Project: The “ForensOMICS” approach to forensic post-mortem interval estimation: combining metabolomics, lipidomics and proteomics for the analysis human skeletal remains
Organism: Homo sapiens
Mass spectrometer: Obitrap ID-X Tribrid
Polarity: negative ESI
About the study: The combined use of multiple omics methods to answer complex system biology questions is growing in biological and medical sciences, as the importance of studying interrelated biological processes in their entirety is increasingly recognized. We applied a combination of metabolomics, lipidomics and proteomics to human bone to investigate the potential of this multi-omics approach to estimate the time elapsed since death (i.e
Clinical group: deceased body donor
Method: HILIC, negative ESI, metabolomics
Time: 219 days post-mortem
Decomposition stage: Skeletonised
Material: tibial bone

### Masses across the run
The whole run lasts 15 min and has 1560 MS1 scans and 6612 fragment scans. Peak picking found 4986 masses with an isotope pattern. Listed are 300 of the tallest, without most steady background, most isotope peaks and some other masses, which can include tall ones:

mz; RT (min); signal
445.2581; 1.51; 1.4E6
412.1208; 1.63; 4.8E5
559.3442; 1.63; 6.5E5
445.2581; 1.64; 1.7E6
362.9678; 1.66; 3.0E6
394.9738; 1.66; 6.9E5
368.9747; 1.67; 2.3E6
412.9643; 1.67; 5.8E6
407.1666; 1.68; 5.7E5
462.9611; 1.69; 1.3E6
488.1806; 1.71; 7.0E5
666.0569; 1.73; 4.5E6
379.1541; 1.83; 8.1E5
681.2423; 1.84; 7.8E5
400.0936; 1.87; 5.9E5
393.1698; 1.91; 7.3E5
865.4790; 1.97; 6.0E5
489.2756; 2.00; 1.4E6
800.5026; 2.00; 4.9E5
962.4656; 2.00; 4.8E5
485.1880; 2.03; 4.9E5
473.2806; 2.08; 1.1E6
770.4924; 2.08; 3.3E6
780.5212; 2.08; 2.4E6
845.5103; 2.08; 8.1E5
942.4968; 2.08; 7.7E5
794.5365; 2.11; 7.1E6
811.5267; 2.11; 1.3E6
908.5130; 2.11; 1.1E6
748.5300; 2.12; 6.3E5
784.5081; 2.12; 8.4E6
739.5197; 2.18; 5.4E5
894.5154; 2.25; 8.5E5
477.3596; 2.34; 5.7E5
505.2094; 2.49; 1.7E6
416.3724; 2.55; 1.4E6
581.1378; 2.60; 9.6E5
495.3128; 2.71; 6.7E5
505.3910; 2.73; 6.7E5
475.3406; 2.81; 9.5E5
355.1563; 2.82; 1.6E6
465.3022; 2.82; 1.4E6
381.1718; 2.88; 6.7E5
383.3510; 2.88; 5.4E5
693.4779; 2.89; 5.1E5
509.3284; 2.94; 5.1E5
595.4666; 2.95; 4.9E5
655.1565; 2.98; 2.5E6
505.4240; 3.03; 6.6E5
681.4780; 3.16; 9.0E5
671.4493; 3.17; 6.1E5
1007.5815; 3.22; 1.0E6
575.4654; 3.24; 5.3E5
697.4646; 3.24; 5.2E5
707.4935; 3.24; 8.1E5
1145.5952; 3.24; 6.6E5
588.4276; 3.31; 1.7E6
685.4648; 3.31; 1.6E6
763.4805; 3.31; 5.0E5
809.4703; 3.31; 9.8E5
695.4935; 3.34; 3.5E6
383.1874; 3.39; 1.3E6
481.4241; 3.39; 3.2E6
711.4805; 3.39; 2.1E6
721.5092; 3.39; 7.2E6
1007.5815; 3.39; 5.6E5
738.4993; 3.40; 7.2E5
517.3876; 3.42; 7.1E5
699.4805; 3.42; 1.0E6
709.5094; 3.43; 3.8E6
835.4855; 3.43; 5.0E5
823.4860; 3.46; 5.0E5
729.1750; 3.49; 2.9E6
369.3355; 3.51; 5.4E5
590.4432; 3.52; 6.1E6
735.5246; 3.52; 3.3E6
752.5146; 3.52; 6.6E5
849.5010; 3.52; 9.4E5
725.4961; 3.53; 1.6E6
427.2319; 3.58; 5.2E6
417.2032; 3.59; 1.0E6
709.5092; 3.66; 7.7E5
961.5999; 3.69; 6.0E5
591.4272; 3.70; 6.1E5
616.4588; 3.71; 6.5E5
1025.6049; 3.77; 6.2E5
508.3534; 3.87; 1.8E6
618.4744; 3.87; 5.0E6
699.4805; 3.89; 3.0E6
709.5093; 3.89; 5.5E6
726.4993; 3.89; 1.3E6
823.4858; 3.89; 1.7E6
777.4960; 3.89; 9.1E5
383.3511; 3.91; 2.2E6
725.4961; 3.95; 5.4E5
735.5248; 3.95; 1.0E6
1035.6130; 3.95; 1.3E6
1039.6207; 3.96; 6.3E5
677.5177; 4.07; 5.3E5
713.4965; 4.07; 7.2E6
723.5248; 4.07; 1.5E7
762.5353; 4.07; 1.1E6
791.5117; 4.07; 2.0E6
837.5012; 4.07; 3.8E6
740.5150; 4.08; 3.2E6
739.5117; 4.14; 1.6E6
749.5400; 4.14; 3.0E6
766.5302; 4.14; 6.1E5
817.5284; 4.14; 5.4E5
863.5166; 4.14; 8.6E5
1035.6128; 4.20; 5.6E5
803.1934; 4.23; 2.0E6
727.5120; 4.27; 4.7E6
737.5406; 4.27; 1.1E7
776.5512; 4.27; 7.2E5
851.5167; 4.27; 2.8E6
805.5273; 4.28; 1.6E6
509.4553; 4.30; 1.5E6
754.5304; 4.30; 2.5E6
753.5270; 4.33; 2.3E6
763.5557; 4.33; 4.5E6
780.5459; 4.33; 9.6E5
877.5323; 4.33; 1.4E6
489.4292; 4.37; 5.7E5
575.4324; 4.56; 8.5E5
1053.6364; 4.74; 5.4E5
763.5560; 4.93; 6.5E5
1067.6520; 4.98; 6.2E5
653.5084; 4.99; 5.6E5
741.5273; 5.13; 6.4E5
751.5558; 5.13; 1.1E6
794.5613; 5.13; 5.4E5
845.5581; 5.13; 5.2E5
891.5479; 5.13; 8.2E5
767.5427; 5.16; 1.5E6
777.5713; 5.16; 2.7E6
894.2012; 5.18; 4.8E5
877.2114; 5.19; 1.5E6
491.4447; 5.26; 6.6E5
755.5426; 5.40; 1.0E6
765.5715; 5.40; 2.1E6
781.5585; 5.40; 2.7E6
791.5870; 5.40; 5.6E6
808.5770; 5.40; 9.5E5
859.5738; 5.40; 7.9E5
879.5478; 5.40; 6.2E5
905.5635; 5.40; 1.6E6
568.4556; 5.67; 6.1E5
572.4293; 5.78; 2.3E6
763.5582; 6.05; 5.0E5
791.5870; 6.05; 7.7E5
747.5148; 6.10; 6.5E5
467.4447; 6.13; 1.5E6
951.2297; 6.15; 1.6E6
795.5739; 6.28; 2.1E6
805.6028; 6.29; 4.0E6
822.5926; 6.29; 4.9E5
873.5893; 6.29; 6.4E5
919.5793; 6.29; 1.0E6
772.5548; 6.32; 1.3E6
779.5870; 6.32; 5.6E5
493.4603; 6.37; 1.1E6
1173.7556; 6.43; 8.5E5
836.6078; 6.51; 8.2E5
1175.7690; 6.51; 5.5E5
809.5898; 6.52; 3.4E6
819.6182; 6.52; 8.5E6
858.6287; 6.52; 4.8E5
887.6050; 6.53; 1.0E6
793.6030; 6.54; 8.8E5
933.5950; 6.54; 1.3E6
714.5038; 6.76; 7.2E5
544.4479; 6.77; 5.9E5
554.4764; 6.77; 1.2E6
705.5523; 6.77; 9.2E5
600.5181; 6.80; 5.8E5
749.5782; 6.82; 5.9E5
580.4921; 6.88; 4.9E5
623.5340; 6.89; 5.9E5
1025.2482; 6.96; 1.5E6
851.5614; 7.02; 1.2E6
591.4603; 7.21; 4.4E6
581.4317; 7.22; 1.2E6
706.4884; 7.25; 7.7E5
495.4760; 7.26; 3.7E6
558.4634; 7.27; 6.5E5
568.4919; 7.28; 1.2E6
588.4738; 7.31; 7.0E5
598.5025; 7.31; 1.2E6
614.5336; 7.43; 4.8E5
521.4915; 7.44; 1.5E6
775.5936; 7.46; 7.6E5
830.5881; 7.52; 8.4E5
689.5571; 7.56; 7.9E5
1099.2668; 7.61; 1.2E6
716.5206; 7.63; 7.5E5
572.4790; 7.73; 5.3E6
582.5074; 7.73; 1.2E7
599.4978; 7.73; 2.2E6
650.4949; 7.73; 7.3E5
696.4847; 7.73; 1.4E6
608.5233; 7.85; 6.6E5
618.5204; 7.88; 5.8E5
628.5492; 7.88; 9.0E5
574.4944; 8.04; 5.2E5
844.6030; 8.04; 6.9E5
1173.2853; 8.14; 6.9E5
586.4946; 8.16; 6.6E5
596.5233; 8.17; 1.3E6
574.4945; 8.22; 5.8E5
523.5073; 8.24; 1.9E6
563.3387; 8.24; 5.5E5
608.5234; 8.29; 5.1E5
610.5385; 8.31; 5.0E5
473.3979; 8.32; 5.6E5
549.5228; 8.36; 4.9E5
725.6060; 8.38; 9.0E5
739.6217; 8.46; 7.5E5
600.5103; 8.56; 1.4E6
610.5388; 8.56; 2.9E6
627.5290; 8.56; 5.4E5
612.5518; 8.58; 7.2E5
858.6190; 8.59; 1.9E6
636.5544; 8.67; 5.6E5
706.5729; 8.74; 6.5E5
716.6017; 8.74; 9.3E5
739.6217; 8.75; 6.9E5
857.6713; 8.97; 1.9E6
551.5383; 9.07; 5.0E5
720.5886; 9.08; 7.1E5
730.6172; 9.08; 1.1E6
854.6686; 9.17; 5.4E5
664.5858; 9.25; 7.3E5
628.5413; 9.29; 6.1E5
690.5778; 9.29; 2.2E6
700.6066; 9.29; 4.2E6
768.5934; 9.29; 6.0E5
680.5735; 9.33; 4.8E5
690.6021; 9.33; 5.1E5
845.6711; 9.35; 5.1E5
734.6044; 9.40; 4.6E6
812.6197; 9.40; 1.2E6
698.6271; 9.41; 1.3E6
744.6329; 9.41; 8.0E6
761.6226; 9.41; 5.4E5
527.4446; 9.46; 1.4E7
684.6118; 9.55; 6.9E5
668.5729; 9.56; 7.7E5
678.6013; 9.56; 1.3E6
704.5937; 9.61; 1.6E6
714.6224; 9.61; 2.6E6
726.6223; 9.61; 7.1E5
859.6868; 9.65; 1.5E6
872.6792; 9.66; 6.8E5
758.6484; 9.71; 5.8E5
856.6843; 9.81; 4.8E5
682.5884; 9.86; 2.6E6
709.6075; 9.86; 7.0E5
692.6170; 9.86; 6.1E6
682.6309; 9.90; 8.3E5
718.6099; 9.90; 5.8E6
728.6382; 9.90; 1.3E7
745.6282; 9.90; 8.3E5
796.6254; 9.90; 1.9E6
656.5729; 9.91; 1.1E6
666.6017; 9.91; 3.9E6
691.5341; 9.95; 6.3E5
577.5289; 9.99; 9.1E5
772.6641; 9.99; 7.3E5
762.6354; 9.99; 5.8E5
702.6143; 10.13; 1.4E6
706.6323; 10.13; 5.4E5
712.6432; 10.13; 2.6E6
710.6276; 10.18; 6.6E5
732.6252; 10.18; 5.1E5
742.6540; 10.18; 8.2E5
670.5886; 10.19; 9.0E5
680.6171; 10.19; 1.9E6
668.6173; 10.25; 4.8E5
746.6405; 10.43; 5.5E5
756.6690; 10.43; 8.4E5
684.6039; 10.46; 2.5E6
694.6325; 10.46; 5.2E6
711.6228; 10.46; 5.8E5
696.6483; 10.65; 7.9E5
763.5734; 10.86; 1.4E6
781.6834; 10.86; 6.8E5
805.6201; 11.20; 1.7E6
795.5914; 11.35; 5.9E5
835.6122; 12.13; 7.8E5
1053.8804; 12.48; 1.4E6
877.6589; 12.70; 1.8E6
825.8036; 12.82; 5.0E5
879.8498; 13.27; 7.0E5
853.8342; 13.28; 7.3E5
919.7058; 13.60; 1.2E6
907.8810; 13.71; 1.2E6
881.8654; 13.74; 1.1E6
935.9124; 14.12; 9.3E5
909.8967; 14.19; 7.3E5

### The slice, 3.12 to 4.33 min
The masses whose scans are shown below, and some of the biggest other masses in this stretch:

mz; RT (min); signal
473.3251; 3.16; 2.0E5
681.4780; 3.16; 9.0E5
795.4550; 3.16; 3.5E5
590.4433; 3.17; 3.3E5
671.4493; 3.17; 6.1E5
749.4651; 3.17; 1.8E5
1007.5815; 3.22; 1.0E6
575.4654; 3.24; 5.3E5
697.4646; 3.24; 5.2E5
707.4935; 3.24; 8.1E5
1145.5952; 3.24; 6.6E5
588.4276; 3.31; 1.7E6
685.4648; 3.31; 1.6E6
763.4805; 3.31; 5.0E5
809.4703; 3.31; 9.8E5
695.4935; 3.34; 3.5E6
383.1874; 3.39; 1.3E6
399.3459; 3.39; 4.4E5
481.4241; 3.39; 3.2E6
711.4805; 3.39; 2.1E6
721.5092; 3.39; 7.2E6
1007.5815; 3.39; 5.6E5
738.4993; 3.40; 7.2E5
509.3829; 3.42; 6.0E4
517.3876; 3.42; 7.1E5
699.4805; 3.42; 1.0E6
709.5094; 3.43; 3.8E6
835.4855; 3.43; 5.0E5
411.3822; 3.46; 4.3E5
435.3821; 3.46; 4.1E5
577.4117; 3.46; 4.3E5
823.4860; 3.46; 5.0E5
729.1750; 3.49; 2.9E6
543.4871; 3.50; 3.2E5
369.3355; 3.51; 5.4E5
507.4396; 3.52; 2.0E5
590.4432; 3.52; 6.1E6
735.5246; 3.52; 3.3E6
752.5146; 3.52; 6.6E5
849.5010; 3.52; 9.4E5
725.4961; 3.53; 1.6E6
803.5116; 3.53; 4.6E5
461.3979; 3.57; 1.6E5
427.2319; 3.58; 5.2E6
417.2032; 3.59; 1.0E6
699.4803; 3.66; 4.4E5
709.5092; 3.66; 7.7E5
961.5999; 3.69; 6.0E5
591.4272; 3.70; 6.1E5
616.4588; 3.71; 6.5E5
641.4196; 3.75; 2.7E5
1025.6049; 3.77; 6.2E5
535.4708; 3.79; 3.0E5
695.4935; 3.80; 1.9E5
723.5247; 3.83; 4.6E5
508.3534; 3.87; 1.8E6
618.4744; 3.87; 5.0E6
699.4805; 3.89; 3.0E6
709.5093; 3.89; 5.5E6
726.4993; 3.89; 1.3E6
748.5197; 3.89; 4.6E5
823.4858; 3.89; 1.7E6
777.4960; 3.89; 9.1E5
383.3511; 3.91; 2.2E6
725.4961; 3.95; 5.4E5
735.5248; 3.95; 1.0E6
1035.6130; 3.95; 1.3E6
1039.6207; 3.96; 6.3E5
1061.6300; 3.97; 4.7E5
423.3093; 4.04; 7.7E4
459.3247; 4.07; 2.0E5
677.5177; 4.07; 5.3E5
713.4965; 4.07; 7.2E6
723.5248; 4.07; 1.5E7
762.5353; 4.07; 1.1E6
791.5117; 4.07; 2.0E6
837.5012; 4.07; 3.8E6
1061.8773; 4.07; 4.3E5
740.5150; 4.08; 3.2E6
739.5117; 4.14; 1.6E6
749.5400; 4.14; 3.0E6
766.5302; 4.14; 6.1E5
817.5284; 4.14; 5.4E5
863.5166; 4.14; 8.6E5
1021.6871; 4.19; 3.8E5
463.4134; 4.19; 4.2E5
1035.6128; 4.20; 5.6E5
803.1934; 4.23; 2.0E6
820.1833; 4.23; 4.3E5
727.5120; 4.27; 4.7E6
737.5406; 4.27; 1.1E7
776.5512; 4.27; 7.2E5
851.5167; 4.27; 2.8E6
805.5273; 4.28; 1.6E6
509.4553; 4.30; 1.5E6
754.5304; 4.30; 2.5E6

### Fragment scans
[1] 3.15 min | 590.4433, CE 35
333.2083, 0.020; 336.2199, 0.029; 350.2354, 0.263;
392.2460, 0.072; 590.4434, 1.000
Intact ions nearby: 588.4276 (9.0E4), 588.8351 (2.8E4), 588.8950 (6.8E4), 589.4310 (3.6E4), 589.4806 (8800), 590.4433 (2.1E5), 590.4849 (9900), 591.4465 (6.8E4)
Ion C32H64NO6S-, likely [M-H]- of C32H65NO6S; structure open. Class: Fatty Acyls.
Peaks: 333.2083 C17H33O4S-; 336.2199 C16H34NO4S-; 350.2354 C17H36NO4S-; 392.2460 C19H38NO5S- loss of C13H26O; 590.4434 precursor

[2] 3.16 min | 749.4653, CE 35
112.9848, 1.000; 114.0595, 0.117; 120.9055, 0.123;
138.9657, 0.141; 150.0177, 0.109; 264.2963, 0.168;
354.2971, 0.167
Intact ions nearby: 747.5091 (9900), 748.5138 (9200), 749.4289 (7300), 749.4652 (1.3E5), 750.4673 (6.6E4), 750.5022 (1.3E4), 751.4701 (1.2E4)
The ion is C37H66N4NaO10-. This ion alone may not settle the call.
Peaks: 112.9848 C2H2NaO4-; 138.9657 C3NaO5-

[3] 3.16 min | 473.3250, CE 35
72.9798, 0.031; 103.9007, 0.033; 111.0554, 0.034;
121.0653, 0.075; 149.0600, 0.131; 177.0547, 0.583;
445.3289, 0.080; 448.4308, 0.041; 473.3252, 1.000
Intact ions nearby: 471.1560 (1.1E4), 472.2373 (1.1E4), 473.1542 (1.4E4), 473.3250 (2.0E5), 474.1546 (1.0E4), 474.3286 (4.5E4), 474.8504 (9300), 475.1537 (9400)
Ion C29H45O5-, likely [M-H]- of C29H46O5; structure open. Class: Prenol lipids.
Peaks: 121.0653 C8H9O-; 149.0600 C9H9O2-; 177.0547 C10H9O3-; 445.3289 C28H45O4- loss of CO; 473.3252 precursor
Candidates for C29H46O5 [M-H]-, with the chance of each: 16% Cc1c(C)c2c(c(C=O)c1O)CCC(C)(CCCC(C)CCCC(C)CCCC(C)C(=O)O)O2 (in silico); 4% Cc1c(O)c(C=O)c(C)c2c1CCC(C)(CCCC(C)CCCC(C)CCCC(C)C(=O)O)O2 (in silico); 80% other

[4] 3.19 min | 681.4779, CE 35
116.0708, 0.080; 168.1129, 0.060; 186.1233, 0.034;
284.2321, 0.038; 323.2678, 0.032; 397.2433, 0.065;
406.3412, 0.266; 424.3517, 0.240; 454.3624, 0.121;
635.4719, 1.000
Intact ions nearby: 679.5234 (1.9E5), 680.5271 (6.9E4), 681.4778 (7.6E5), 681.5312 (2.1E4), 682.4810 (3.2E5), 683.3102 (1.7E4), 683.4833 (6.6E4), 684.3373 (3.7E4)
The ion is C36H65N4O8-.
Peaks: 116.0708 C5H10NO2-; 168.1129 C8H14N3O-; 397.2433 C19H33N4O5-; 406.3412 C24H44N3O2-; 424.3517 C24H46N3O3-; 454.3624 C25H48N3O4-; 635.4719 C35H63N4O6- loss of CH2O2

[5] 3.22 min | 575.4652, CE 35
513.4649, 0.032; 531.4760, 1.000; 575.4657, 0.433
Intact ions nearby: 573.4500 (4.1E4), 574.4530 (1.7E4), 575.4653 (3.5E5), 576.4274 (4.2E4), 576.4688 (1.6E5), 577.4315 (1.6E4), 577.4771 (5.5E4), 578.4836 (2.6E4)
The ion is C36H63O5-.
Peaks: 531.4760 C35H63O3- loss of CO2; 575.4657 precursor

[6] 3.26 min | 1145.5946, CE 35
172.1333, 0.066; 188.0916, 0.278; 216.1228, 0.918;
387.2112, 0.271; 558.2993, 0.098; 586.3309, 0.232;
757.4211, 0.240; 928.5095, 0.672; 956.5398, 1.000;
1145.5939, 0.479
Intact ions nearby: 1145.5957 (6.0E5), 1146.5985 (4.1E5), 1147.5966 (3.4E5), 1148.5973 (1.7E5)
Ion C54H90ClN6O18-, likely [M+Cl]- of C54H90N6O18; structure open.
Peaks: 172.1333 C9H18NO2-; 1145.5939 precursor
Candidates for C54H90N6O18 [M+Cl]-, with the chance of each: 34% valinomycin, CC1OC(=O)C(C(C)C)N=C(O)C(C(C)C)OC(=O)C(C(C)C)N=C(O)C(C)OC(=O)C(C(C)C)N=C(O)C(C(C)C)OC(=O)C(C(C)C)N=C(O)C(C)OC(=O)C(C(C)C)N=C(O)C(C(C)C)OC(=O)C(C(C)C)N=C1O; 9% CC1NC(=O)C(C(C)C)OC(=O)C(C(C)C)NC(=O)C(C(C)C)OC(=O)C(C)NC(=O)C(C(C)C)OC(=O)C(C(C)C)NC(=O)C(C(C)C)OC(=O)C(C)NC(=O)C(C(C)C)OC(=O)C(C(C)C)NC(=O)C(C(C)C)OC1=O (in silico); 8% CC1OC(=O)C(C(C)C)NC(=O)C(C(C)C)NC(=O)C(C(C)C)OC(=O)C(C)OC(=O)C(C(C)C)NC(=O)C(C(C)C)OC(=O)C(C(C)C)NC(=O)C(C)OC(=O)C(C(C)C)NC(=O)C(C(C)C)OC(=O)C(C(C)C)NC1=O; 49% other

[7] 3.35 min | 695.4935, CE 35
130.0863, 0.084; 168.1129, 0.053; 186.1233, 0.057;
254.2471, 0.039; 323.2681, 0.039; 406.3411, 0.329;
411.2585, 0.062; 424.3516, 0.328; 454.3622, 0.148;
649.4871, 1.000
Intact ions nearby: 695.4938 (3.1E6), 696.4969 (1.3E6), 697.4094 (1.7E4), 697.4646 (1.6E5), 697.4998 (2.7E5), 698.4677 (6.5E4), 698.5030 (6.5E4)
The ion is C37H67N4O8-.
Peaks: 130.0863 C6H12NO2-; 168.1129 C8H14N3O-; 186.1233 C8H16N3O2-; 406.3411 C24H44N3O2-; 411.2585 C20H35N4O5-; 424.3516 C24H46N3O3-; 454.3622 C25H48N3O4-; 649.4871 C36H65N4O6- loss of CH2O2

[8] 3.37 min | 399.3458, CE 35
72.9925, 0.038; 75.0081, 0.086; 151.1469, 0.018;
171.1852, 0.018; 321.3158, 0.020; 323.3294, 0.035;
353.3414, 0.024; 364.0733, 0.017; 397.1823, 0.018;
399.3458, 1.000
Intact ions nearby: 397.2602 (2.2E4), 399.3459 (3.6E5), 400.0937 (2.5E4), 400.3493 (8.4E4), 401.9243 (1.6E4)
The ion is C24H47O4-.
Peaks: 72.9925 C2HO3-; 75.0081 C2H3O3-; 321.3158 C22H41O- loss of C2H6O3; 323.3294 C22H43O- loss of C2H4O3; 353.3414 C23H45O2- loss of CH2O2; 399.3458 precursor

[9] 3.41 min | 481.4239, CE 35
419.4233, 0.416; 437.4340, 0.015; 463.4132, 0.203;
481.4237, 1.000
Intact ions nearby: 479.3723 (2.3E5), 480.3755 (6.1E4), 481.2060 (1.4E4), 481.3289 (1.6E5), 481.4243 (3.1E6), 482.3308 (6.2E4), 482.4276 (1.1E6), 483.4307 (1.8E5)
Ion C30H57O4-, likely [M-H]- of C30H58O4; structure open. Class: Fatty Acyls.
Peaks: 419.4233 C29H55O- loss of CH2O3; 463.4132 C30H55O3- loss of H2O; 481.4237 precursor

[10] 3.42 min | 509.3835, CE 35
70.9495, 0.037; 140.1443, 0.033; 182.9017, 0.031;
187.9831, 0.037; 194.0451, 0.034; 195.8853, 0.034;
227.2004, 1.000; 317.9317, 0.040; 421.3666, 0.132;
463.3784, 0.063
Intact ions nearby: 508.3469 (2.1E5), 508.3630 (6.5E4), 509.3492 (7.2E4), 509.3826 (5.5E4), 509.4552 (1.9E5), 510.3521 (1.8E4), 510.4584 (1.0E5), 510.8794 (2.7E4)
The ion is C30H53O6-.
Peaks: 227.2004 C14H27O2-; 421.3666 C27H49O3- loss of C3H4O3; 463.3784 C29H51O4- loss of CH2O2

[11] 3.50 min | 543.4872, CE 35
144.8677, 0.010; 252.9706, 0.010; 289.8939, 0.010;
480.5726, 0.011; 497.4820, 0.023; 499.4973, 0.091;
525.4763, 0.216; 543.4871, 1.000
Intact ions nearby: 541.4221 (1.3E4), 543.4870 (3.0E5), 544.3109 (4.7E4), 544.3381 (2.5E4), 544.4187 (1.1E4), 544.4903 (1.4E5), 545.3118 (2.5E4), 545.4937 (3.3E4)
Formula only (level 4): ion C35H63N2O2-; adduct uncertain.
Peaks: 497.4820 C34H61N2- loss of CH2O2; 499.4973 C34H63N2- loss of CO2; 525.4763 C35H61N2O- loss of H2O; 543.4871 precursor

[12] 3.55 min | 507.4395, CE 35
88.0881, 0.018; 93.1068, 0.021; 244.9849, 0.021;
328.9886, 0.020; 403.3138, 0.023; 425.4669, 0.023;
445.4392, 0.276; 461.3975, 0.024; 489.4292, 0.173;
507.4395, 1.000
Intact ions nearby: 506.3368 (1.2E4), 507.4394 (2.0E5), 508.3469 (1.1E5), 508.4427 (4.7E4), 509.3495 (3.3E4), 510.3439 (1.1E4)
The ion is C32H59O4-.
Peaks: 445.4392 C31H57O- loss of CH2O3; 461.3975 C30H53O3- loss of C2H6O; 489.4292 C32H57O3- loss of H2O; 507.4395 precursor

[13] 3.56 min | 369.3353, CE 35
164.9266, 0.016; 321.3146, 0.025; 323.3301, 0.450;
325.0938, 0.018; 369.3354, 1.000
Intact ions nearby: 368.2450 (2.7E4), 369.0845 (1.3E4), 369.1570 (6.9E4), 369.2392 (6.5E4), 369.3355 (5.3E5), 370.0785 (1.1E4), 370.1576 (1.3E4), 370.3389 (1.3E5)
The ion is C23H45O3-. Class: Fatty Acyls.
Peaks: 321.3146 C22H41O- loss of CH4O2; 323.3301 C22H43O- loss of CH2O2; 369.3354 precursor

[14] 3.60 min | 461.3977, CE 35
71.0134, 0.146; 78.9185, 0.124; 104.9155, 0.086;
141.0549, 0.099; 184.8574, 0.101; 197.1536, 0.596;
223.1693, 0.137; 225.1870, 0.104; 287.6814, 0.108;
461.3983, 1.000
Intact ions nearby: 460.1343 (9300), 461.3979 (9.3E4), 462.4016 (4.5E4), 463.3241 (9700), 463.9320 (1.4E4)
The ion is C30H53O3-.
Peaks: 71.0134 C3H3O2-; 141.0549 C7H9O3-; 197.1536 C12H21O2-; 223.1693 C14H23O2-; 225.1870 C14H25O2-; 461.3983 precursor

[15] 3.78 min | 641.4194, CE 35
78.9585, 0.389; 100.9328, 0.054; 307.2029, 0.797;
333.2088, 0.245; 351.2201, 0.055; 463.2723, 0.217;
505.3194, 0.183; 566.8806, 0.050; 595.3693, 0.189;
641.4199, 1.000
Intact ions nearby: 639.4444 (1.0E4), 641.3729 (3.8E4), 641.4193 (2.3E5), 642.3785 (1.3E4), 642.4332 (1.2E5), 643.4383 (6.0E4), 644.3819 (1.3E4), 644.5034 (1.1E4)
Ranked ion formulas (unconfirmed): C35H62O8P-, score 0.53. Top candidate: [M-H]- of C35H63O8P. Under C35H62O8P-: fragment formulas: 595.3693 C33H56O7P-, 333.2088 C20H29O4-, 78.9585 O3P-.

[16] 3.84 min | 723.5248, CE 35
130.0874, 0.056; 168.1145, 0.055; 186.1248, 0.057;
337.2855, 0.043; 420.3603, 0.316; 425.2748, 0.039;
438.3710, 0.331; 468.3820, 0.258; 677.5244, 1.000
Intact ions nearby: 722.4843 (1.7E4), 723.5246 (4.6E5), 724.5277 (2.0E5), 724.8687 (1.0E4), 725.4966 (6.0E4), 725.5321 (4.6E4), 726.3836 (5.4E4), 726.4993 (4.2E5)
Ranked ion formulas (unconfirmed): C39H71N4O8-, score 0.11.

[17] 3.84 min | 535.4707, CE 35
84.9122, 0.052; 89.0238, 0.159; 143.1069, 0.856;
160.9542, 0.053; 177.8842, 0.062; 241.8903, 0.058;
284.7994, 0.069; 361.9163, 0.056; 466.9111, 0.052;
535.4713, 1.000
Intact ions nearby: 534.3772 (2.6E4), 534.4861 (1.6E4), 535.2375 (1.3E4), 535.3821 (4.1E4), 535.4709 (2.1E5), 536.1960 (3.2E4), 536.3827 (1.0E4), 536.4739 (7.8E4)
Ion C34H63O4-, likely [M-H]- of C34H64O4; structure open. A better scan would help confirm this.
Peaks: 89.0238 C3H5O3-; 143.1069 C8H15O2-; 535.4713 precursor
Candidates for C34H64O4 [M-H]-, with the chance of each: 33% 9-octanoyloxyhexacos-15-enoic acid, CCCCCCCCCCC=CCCCCCC(CCCCCCCC(=O)O)OC(=O)CCCCCCC; 67% other

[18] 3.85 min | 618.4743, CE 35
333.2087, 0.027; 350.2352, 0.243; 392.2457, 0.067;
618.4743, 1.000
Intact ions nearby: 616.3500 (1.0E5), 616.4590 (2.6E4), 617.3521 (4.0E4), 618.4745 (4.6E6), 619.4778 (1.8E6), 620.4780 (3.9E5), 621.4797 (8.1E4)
The ion is C34H68NO6S-. Class: Fatty Acyls.
Peaks: 350.2352 C17H36NO4S-; 392.2457 C19H38NO5S-; 618.4743 precursor

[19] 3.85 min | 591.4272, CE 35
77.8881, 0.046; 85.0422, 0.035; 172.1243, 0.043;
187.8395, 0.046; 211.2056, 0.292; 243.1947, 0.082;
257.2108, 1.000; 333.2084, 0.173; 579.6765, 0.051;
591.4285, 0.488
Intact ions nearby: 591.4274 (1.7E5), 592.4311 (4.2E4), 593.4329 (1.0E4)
Ranked ion formulas (unconfirmed): C35H59O7-, score 0.48.

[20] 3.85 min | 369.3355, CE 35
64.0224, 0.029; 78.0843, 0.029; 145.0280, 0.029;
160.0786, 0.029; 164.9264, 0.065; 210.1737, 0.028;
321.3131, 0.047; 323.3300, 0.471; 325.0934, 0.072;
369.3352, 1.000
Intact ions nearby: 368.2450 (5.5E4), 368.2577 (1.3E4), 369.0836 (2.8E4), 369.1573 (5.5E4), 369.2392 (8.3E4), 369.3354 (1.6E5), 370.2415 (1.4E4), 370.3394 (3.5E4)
The ion is C23H45O3-. Class: Fatty Acyls. A better scan would help confirm this. The spectrum may be mixed.
Peaks: 321.3131 C22H41O- loss of CH4O2; 323.3300 C22H43O- loss of CH2O2; 369.3352 precursor

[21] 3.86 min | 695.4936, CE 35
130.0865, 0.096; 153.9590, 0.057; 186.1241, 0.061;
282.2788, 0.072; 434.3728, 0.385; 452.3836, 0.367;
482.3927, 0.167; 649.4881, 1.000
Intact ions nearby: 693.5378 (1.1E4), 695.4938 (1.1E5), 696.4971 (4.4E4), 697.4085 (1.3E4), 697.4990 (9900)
Tentative composition C37H67N4O8-.
Peaks: 130.0865 C6H12NO2-; 186.1241 C8H16N3O2-; 282.2788 C18H36NO-; 434.3728 C26H48N3O2-; 482.3927 C27H52N3O4-; 649.4881 C36H65N4O6- loss of CH2O2

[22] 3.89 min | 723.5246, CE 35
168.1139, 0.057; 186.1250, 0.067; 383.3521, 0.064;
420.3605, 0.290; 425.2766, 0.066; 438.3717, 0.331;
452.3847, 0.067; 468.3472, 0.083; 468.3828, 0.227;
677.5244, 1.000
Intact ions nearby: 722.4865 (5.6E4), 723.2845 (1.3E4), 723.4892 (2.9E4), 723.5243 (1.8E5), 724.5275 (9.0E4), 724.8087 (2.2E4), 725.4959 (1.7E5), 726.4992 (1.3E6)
Ranked ion formulas (unconfirmed): C39H71N4O8-, score 0.10.

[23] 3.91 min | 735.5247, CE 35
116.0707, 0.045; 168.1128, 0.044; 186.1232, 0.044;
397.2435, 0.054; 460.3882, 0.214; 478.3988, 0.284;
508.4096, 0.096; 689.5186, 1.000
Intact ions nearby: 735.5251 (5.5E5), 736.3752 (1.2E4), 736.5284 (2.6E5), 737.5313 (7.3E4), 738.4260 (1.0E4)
Ranked ion formulas (unconfirmed): C40H71N4O8-, score 0.12. Neutral losses: CH2O2 to 689.5186.

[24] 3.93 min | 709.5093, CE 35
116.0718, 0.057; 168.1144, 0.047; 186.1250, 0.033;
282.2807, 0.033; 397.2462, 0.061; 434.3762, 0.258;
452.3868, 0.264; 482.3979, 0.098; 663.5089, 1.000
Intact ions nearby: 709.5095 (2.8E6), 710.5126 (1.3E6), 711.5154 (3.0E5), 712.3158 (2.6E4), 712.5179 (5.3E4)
Ranked ion formulas (unconfirmed): C38H69N4O8-, score 0.11.

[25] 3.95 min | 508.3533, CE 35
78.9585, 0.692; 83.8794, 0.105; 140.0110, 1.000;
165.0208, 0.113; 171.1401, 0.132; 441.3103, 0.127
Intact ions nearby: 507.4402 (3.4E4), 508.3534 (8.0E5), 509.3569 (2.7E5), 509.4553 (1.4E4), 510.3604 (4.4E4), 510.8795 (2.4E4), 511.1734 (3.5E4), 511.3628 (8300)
Tentatively CC(C)CCCC(C)C1CCC2C3CC=C4CC(OP(=O)(O)OCCN)CCC4(C)C3CCC12C or a related isomer (C29H52NO4P, [M-H]-).
Peaks: 78.9585 O3P-; 140.0110 C2H7NO4P-; 441.3103 C25H46O4P- loss of C4H5N
Candidates for C29H52NO4P [M-H]-, with the chance of each: 32% CC(C)CCCC(C)C1CCC2C3CC=C4CC(OP(=O)(O)OCCN)CCC4(C)C3CCC12C; 68% other

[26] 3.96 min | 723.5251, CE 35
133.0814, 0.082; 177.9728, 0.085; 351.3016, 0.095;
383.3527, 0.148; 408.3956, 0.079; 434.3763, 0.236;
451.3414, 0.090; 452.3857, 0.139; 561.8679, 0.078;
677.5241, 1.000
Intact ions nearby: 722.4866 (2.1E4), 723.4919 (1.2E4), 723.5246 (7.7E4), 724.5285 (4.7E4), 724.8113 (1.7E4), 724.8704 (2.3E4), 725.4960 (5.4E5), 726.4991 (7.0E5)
Ranked ion formulas (unconfirmed): C39H71N4O8-, score 0.09.

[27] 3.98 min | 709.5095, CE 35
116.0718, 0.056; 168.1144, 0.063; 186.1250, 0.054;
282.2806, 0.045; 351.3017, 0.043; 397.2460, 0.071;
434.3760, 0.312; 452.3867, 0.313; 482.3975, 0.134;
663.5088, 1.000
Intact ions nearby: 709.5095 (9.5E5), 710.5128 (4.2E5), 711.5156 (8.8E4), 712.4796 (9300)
Ranked ion formulas (unconfirmed): C38H69N4O8-, score 0.12.

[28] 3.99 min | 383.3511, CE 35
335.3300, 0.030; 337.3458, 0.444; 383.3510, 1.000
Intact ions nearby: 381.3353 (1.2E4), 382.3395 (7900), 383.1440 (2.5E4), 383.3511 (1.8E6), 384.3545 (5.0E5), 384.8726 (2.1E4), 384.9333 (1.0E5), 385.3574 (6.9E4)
The ion is C24H47O3-. Class: Fatty Acyls.
Peaks: 335.3300 C23H43O- loss of CH4O2; 337.3458 C23H45O- loss of CH2O2; 383.3510 precursor

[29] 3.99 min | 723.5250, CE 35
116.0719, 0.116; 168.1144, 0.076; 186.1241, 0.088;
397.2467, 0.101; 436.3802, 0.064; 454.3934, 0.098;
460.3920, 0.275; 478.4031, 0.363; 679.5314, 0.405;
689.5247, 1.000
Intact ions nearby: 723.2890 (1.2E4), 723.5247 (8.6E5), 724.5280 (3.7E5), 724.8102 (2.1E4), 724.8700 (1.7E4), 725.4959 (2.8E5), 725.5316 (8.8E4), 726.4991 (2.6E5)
Ranked ion formulas (unconfirmed): C39H71N4O8-, score 0.09. Neutral losses: CO2 to 679.5314.

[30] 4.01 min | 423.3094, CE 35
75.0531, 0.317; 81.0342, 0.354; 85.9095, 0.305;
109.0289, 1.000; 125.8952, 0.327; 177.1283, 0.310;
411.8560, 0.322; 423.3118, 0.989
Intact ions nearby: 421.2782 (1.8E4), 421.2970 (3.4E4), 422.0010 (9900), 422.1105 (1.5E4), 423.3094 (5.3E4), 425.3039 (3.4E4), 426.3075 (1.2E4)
Tentative composition C25H43O5-. A better scan would help confirm this.
Peaks: 81.0342 C5H5O-; 109.0289 C6H5O2-; 177.1283 C12H17O-; 423.3118 precursor

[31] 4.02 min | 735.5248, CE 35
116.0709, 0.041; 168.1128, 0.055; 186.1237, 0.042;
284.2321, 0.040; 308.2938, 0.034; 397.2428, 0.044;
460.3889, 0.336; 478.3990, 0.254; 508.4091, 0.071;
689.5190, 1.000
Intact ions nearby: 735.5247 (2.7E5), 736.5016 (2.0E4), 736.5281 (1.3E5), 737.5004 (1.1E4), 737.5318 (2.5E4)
Ranked ion formulas (unconfirmed): C40H71N4O8-, score 0.14. Neutral losses: CH2O2 to 689.5190.

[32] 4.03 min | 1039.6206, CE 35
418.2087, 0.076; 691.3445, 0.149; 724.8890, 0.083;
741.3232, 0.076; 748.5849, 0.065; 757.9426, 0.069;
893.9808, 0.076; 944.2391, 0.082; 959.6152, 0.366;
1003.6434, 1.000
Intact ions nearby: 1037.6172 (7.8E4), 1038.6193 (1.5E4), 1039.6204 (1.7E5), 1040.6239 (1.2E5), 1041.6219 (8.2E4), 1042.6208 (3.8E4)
Neutral losses: HCl to 1003.6434.

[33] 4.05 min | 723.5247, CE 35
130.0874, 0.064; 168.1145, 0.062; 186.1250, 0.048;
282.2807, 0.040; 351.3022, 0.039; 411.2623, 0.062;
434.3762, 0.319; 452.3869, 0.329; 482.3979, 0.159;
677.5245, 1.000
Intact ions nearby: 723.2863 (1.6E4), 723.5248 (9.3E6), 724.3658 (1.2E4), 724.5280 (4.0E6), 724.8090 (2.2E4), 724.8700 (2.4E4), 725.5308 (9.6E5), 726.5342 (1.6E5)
Tentative composition C39H71N4O8-.
Peaks: 130.0874 C6H12NO2-; 168.1145 C8H14N3O-; 186.1250 C8H16N3O2-; 282.2807 C18H36NO-; 411.2623 C20H35N4O5-; 434.3762 C26H48N3O2-; 677.5245 C38H69N4O6- loss of CH2O2

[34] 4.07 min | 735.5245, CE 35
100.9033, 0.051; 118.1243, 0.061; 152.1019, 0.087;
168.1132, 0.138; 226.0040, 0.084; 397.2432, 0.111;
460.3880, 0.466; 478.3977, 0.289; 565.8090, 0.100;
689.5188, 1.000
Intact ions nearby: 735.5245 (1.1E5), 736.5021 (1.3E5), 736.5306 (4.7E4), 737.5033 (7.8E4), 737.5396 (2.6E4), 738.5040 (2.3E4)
Neutral losses: CH2O2 to 689.5188.

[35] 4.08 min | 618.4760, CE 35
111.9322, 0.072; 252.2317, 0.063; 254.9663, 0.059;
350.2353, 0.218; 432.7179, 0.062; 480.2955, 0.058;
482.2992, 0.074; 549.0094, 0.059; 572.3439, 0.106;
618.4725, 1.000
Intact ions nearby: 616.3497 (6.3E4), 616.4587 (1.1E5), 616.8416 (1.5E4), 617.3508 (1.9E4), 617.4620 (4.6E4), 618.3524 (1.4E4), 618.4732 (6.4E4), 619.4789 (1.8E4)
Tentative composition C34H68NO6S-. A better scan would help confirm this.

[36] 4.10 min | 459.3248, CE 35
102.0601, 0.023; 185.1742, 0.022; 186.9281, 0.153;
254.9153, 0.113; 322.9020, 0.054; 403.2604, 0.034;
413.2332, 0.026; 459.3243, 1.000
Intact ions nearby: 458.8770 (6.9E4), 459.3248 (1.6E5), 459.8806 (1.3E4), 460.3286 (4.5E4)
Tentative composition C32H43O2-. This ion alone may not settle the call.

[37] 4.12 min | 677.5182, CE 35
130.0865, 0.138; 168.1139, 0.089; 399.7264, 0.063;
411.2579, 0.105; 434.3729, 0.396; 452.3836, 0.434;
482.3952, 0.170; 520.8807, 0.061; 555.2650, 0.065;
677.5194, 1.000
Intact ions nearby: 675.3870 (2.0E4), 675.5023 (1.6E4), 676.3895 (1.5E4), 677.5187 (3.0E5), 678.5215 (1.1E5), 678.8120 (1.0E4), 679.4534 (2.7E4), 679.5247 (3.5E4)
Comes out with scan 33, and together they fit one molecule, C38H70N4O6, as [M+HCOO]- there and [M-H]- here. So this ion is probably C38H69N4O6-.
Peaks: 130.0865 C6H12NO2-; 168.1139 C8H14N3O-; 411.2579 C20H35N4O5-; 434.3729 C26H48N3O2-; 677.5194 precursor

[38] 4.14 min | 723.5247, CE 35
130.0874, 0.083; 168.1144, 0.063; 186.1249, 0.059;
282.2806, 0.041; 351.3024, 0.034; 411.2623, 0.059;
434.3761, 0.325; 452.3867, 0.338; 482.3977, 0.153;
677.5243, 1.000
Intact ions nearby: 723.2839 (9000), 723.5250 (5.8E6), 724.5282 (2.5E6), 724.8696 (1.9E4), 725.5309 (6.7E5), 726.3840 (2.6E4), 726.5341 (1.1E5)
Tentative composition C39H71N4O8-.
Peaks: 130.0874 C6H12NO2-; 168.1144 C8H14N3O-; 186.1249 C8H16N3O2-; 282.2806 C18H36NO-; 411.2623 C20H35N4O5-; 434.3761 C26H48N3O2-; 677.5243 C38H69N4O6- loss of CH2O2

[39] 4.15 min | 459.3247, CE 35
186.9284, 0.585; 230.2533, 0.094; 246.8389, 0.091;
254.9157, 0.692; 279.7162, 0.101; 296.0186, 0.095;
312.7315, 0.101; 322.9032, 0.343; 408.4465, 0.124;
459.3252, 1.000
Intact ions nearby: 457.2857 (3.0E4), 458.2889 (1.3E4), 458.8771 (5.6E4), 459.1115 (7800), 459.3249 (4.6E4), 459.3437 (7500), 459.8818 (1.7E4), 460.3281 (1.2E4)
Tentative composition C32H43O2-. This ion alone may not settle the call. Some main peaks are unassigned, so the spectrum may be mixed. The spectrum may be mixed.

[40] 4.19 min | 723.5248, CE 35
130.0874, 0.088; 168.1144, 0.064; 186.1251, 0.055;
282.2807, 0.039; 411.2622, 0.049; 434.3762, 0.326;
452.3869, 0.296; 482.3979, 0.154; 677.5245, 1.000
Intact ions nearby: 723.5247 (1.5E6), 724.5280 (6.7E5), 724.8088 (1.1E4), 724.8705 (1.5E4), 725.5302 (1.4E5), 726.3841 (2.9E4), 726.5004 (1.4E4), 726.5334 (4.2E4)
Tentative composition C39H71N4O8-.
Peaks: 130.0874 C6H12NO2-; 168.1144 C8H14N3O-; 186.1251 C8H16N3O2-; 411.2622 C20H35N4O5-; 434.3762 C26H48N3O2-; 677.5245 C38H69N4O6- loss of CH2O2

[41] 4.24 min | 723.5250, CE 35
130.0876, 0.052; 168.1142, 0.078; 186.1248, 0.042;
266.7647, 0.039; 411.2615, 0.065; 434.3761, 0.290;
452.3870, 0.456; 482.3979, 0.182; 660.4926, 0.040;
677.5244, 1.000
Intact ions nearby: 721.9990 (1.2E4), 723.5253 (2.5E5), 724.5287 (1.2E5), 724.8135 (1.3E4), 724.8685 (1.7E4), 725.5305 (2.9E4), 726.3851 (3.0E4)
Tentative composition C39H71N4O8-.
Peaks: 130.0876 C6H12NO2-; 168.1142 C8H14N3O-; 186.1248 C8H16N3O2-; 411.2615 C20H35N4O5-; 434.3761 C26H48N3O2-; 660.4926 C38H66N3O6- loss of CH5NO2; 677.5244 C38H69N4O6- loss of CH2O2

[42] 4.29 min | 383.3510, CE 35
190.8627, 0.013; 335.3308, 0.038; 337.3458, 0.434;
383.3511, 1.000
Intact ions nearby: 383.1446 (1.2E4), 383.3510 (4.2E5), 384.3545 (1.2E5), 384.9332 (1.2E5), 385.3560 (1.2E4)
Tentative composition C24H47O3-.
Peaks: 335.3308 C23H43O- loss of CH4O2; 337.3458 C23H45O- loss of CH2O2; 383.3511 precursor

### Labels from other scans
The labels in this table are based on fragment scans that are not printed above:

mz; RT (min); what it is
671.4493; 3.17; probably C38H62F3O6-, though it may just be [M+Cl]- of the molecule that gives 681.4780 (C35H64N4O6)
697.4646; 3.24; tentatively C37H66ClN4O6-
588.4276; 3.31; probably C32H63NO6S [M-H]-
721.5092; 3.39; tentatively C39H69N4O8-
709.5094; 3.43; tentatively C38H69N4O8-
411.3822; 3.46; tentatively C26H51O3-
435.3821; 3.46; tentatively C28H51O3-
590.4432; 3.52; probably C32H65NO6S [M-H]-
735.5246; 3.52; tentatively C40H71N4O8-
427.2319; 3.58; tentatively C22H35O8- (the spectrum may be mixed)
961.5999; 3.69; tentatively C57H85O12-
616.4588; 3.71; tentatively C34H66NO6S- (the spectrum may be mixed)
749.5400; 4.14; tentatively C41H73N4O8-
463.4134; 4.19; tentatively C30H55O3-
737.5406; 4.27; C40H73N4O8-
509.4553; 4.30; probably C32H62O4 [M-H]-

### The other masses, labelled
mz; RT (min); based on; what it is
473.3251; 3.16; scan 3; probably C29H46O5 [M-H]-
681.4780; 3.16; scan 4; C36H65N4O8-, which with 749.4651 fits [M+HCOO]- of C35H64N4O6
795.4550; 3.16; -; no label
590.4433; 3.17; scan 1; probably C32H65NO6S [M-H]-
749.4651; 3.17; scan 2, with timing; probably [M+HCOO+HCOONa]- of the molecule that gives 681.4780 (C35H64N4O6)
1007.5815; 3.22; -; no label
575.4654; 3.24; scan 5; C36H63O5-
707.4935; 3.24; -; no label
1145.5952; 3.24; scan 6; probably C54H90N6O18 [M+Cl]-
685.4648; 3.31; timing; probably [M+Cl]- of the molecule that gives 695.4935 (C36H66N4O6)
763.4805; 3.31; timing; probably [M+HCOO+HCOONa]- of the molecule that gives 695.4935 (C36H66N4O6)
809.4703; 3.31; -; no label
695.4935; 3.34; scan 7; C37H67N4O8-, which with 685.4648 and 763.4805 fits [M+HCOO]- of C36H66N4O6
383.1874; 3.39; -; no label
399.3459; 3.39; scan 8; C24H47O4-
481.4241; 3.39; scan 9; probably C30H58O4 [M-H]-
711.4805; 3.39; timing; probably [M+Cl]- of the molecule that gives 721.5092 (tentatively C38H68N4O6)
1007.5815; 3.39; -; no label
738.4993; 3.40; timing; probably [M+NO3]- of the molecule that gives 721.5092 (tentatively C38H68N4O6)
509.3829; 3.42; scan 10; C30H53O6-
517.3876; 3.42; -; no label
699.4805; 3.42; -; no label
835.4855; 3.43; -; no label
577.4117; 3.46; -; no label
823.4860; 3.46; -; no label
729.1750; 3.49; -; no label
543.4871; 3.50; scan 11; C35H63N2O2-
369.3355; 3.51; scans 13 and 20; C23H45O3-
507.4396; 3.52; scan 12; C32H59O4-
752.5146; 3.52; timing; probably [M+NO3]- of the molecule that gives 735.5246 (tentatively C39H70N4O6)
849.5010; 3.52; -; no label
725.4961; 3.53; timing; probably [M+Cl]- of the molecule that gives 735.5246 (tentatively C39H70N4O6)
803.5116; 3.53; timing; probably [M+HCOO+HCOONa]- of the molecule that gives 735.5246 (tentatively C39H70N4O6)
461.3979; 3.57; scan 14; C30H53O3-
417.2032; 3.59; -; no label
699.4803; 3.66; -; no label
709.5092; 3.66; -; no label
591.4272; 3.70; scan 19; no label
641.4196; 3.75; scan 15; no label
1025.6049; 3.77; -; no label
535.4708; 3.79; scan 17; probably C34H64O4 [M-H]-
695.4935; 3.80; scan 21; tentatively C37H67N4O8-
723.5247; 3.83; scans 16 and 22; no label
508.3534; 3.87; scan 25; tentatively CC(C)CCCC(C)C1CCC2C3CC=C4CC(OP(=O)(O)OCCN)CCC4(C)C3CCC12C or an isomer, C29H52NO4P [M-H]-
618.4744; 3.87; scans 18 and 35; C34H68NO6S-
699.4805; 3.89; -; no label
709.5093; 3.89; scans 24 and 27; no label
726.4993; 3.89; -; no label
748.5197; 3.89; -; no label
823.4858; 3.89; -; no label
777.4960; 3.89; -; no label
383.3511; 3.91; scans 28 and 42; C24H47O3-
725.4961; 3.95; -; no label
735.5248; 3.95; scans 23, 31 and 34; no label
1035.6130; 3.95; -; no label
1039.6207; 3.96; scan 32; no label
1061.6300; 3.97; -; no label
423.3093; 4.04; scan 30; tentatively C25H43O5-
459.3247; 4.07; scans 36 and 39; tentatively C32H43O2-
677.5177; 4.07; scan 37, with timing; probably [M-H]- of the molecule that gives 723.5248 (tentatively C38H70N4O6)
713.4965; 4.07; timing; probably [M+Cl]- of the molecule that gives 723.5248 (tentatively C38H70N4O6)
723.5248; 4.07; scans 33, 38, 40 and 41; tentatively C39H71N4O8-, which with 677.5177, 713.4965, 740.5150 and 791.5117 fits [M+HCOO]- of C38H70N4O6
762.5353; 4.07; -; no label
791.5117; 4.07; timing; probably [M+HCOO+HCOONa]- of the molecule that gives 723.5248 (tentatively C38H70N4O6)
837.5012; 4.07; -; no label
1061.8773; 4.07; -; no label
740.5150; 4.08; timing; probably [M+NO3]- of the molecule that gives 723.5248 (tentatively C38H70N4O6)
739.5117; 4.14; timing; probably [M+Cl]- of the molecule that gives 749.5400 (tentatively C40H72N4O6)
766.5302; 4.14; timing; probably [M+NO3]- of the molecule that gives 749.5400 (tentatively C40H72N4O6)
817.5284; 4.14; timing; probably [M+HCOO+HCOONa]- of the molecule that gives 749.5400 (tentatively C40H72N4O6)
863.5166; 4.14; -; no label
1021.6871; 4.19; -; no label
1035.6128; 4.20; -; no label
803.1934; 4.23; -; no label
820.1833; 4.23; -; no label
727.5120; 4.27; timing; probably [M+Cl]- of the molecule that gives 737.5406 (C39H72N4O6)
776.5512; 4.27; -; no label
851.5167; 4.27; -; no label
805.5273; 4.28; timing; probably [M+HCOO+HCOONa]- of the molecule that gives 737.5406 (C39H72N4O6)
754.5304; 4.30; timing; probably [M+NO3]- of the molecule that gives 737.5406 (C39H72N4O6)

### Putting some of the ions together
- At 3.16 min, 2 masses probably come from one molecule, C35H64N4O6: 681.4780 [M+HCOO]- and 749.4651 [M+HCOO+HCOONa]-.
- At 3.34 min, 3 masses probably come from one molecule, C36H66N4O6: 695.4935 [M+HCOO]-, 685.4648 [M+Cl]- and 763.4805 [M+HCOO+HCOONa]-.
- At 3.39 min, 3 masses probably come from one molecule, C38H68N4O6: 721.5092 [M+HCOO]-, 711.4805 [M+Cl]- and 738.4993 [M+NO3]-.
- At 3.52 min, 4 masses probably come from one molecule, C39H70N4O6: 735.5246 [M+HCOO]-, 725.4961 [M+Cl]-, 752.5146 [M+NO3]- and 803.5116 [M+HCOO+HCOONa]-.
- At 4.07 min, 5 masses probably come from one molecule, C38H70N4O6: 723.5248 [M+HCOO]-, 677.5177 [M-H]-, 713.4965 [M+Cl]-, 740.5150 [M+NO3]- and 791.5117 [M+HCOO+HCOONa]-.
- At 4.14 min, 4 masses probably come from one molecule, C40H72N4O6: 749.5400 [M+HCOO]-, 739.5117 [M+Cl]-, 766.5302 [M+NO3]- and 817.5284 [M+HCOO+HCOONa]-.
- At 4.27 min, 4 masses probably come from one molecule, C39H72N4O6: 737.5406 [M+HCOO]-, 727.5120 [M+Cl]-, 754.5304 [M+NO3]- and 805.5273 [M+HCOO+HCOONa]-.